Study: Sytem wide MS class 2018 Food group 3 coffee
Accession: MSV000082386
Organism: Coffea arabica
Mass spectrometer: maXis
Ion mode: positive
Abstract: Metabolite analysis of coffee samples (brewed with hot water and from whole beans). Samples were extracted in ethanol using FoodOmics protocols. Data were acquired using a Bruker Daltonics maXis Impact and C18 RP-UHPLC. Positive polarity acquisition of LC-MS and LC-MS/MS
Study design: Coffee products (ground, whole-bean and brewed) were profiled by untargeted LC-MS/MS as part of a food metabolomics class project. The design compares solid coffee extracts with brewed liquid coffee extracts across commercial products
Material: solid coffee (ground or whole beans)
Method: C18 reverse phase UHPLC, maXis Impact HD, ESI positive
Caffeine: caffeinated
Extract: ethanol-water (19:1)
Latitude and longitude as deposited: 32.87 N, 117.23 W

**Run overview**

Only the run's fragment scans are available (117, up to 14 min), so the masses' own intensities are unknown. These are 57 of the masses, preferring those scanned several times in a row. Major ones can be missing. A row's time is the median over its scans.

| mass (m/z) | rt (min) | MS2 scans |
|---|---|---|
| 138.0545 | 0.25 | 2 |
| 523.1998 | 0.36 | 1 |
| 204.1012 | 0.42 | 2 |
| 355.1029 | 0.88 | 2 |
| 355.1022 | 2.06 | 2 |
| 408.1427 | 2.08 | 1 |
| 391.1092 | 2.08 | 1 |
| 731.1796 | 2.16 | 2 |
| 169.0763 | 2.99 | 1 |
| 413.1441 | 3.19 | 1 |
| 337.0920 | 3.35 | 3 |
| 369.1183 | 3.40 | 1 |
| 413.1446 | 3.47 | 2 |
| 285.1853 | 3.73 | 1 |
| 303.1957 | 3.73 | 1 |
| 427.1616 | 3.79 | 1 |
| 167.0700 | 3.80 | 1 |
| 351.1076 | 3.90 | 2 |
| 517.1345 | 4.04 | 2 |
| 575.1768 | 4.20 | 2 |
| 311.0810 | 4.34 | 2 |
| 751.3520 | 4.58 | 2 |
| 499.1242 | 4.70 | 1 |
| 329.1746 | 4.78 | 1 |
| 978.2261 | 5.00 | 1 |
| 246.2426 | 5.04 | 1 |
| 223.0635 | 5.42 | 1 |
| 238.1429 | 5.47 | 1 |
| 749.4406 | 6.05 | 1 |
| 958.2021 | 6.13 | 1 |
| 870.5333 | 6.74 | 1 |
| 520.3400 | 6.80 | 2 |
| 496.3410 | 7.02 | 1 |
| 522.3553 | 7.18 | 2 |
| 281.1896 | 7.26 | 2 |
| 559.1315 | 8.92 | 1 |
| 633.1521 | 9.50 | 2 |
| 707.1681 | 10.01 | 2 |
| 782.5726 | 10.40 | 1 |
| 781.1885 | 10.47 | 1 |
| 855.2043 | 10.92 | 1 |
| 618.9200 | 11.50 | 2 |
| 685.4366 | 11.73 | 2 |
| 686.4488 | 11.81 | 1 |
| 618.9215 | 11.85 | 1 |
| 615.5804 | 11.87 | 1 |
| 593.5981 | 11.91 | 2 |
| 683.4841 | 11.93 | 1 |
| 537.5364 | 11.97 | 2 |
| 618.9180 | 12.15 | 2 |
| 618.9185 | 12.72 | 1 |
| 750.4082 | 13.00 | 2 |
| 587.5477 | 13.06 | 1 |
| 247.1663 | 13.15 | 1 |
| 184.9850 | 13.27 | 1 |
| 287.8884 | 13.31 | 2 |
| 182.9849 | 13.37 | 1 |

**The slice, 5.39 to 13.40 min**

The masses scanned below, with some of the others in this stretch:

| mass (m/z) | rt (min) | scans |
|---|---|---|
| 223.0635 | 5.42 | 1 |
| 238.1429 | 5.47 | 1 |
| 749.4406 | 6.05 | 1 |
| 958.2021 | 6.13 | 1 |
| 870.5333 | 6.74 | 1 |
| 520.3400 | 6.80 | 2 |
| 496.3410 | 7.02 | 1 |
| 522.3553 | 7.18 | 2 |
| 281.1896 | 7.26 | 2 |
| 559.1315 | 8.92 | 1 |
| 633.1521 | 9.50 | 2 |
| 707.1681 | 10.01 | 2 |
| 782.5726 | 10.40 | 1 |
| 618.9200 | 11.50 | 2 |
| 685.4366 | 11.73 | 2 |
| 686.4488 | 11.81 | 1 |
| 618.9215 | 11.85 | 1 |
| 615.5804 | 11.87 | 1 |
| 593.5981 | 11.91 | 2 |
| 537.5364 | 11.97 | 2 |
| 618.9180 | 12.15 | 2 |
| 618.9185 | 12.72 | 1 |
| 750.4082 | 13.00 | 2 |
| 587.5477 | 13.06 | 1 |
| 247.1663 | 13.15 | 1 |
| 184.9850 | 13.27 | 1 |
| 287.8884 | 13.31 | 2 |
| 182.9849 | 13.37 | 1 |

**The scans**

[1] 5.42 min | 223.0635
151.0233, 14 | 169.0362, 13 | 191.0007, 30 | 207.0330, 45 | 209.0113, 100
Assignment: Likely metal adduct ion. (p = 0.72)

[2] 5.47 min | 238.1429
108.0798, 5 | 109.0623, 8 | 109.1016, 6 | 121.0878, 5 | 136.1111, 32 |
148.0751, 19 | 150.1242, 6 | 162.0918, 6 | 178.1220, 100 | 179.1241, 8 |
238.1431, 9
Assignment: Likely formula C13H19NO3 ([M+H]+, ion C13H20NO3+). (p = 0.85).
Assigned peaks:
108.0798 C7H10N+
109.1016 C8H13+
136.1111 C9H14N+
148.0751 C9H10NO+ (loss of C4H10O2)
162.0918 C10H12NO+ (loss of C3H8O2)
178.1220 C11H16NO+ (loss of C2H4O2)
238.1431 precursor

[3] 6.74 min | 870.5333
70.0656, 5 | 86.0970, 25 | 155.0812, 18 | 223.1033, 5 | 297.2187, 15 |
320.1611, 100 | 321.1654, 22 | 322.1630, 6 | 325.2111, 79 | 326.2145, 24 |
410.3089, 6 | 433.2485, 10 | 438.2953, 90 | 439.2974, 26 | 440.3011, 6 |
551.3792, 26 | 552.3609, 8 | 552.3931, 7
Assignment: Best ion formula, uncertain: C45H72N7O10+. (p = 0.64).
Assigned peaks:
70.0656 C4H8N+
86.0970 C5H12N+
155.0812 C7H11N2O2+
223.1033 C6H15N4O5+

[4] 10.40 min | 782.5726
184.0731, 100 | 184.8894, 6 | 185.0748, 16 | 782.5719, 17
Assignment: Likely formula C44H80NO8P ([M+H]+, ion C44H81NO8P+). (p = 0.82).
Assigned peaks:
184.0731 C5H15NO4P+
782.5719 precursor

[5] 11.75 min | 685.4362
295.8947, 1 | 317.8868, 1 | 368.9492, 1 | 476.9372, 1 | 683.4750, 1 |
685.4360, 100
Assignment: Composition C42H63NaO4P+; not identified further. Another ion of the same compound would help confirm this.

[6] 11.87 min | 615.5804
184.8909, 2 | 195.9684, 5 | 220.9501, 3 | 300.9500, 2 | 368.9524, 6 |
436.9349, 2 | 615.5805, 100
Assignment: Best ion formula, uncertain: C38H76N2NaO2+. This scan alone may not settle the call.

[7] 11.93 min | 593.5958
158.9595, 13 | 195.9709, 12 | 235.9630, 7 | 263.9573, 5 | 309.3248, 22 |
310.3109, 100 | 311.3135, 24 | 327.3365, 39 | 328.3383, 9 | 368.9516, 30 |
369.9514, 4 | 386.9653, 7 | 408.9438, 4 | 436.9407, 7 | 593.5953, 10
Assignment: [M+H]+ of C38H76N2O2; probably CCCCCCCCCCCCCCCCCC(=O)NCCNC(=O)CCCCCCCCCCCCCCCCC or a near isomer. (p = 0.74). Class: Fatty Acyls.
Assigned peaks:
309.3248 C20H41N2+
310.3109 C20H40NO+
327.3365 C20H43N2O+
593.5953 precursor

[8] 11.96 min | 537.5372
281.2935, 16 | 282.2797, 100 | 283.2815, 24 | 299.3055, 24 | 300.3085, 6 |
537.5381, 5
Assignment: Tentatively N-[2-(hexadecanoylamino)ethyl]hexadecanamide, CCCCCCCCCCCCCCCC(=O)NCCNC(=O)CCCCCCCCCCCCCCC or a related isomer (C34H68N2O2, [M+H]+). (p = 0.68).
Assigned peaks:
281.2935 C18H37N2+
282.2797 C18H36NO+
299.3055 C18H39N2O+
537.5381 precursor

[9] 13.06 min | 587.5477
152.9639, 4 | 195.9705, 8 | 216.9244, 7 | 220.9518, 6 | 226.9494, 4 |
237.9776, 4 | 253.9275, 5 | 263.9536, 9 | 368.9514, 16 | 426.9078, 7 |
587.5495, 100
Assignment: Likely inorganic or metal-containing ion. (p = 0.80)

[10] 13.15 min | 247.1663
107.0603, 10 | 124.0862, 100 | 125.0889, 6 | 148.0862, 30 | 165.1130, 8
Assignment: Best ion formula, uncertain: C12H19N6+. (p = 0.74).
Assigned peaks:
107.0603 C6H7N2+
124.0862 C6H10N3+
148.0862 C8H10N3+ (loss of C4H9N3)
165.1130 C8H13N4+ (loss of C4H6N2)

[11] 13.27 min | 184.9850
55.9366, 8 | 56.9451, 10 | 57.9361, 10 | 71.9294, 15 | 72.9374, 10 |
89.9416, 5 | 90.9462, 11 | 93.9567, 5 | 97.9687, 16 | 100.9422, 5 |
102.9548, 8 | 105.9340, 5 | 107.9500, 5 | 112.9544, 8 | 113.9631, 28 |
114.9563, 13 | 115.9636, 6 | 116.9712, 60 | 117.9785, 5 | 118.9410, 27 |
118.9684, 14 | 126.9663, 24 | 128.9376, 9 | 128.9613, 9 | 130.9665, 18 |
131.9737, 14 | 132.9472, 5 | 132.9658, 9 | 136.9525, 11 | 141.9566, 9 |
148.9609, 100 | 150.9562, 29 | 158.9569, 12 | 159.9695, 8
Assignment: Likely inorganic or metal-containing ion. (p = 0.80)

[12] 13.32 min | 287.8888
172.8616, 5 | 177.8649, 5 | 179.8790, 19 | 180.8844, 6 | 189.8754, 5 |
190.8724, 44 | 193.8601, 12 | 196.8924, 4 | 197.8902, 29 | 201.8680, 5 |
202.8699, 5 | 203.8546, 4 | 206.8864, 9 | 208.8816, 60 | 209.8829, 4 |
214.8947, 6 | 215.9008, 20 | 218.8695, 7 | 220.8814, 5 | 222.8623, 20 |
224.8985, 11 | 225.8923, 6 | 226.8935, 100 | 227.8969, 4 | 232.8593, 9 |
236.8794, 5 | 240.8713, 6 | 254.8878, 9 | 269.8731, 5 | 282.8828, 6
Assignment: Likely inorganic or metal-containing ion. (p = 0.80)

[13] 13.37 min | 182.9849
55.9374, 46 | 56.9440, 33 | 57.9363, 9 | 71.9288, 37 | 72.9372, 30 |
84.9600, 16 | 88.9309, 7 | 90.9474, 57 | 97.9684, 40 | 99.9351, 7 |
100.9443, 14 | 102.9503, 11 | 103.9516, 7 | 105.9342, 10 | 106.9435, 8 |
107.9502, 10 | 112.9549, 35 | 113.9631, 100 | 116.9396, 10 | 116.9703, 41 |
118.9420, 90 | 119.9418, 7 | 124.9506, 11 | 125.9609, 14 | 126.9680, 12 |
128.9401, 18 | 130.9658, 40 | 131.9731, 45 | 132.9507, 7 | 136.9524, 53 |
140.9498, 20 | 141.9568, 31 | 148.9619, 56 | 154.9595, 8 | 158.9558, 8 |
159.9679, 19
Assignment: Likely inorganic or metal-containing ion. (p = 0.80)

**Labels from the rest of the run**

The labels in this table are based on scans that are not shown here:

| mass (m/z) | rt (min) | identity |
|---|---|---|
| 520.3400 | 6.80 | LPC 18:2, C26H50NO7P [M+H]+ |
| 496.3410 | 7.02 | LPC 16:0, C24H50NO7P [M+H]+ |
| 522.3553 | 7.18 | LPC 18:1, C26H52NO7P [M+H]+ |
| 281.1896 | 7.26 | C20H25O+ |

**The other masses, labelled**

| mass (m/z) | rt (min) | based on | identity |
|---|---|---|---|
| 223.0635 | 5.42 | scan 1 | probably a metal adduct ion |
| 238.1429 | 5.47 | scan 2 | probably C13H19NO3 [M+H]+ |
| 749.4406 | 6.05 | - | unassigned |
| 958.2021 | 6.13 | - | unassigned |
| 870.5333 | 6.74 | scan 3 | tentatively C45H72N7O10+ |
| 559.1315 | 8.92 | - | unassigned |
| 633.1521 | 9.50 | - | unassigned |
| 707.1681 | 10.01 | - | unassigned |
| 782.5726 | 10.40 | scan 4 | probably C44H80NO8P [M+H]+ |
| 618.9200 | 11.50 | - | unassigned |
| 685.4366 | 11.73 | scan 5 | probably C42H63NaO4P+ |
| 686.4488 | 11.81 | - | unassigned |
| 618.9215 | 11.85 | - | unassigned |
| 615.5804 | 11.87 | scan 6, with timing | probably [M+Na]+ of the molecule that gives 593.5981 (C38H76N2O2), usually a lab contaminant |
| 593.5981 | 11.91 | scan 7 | likely CCCCCCCCCCCCCCCCCC(=O)NCCNC(=O)CCCCCCCCCCCCCCCCC or an isomer, C38H76N2O2 [M+H]+, usually a lab contaminant |
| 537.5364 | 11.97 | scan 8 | tentatively N-[2-(hexadecanoylamino)ethyl]hexadecanamide or an isomer, C34H68N2O2 [M+H]+, usually a lab contaminant |
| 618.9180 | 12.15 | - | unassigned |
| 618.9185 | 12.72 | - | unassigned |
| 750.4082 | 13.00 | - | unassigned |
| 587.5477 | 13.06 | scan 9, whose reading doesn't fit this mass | unassigned |
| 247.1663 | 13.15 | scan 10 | tentatively C12H19N6+ |
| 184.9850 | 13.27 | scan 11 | probably an inorganic or metal-containing ion |
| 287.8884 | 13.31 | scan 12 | probably an inorganic or metal-containing ion |
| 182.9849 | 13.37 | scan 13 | probably an inorganic or metal-containing ion |

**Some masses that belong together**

- At 11.91 min, 2 masses probably come from one molecule, likely CCCCCCCCCCCCCCCCCC(=O)NCCNC(=O)CCCCCCCCCCCCCCCCC or an isomer (C38H76N2O2), usually a lab contaminant: 593.5981 [M+H]+ and 615.5804 [M+Na]+.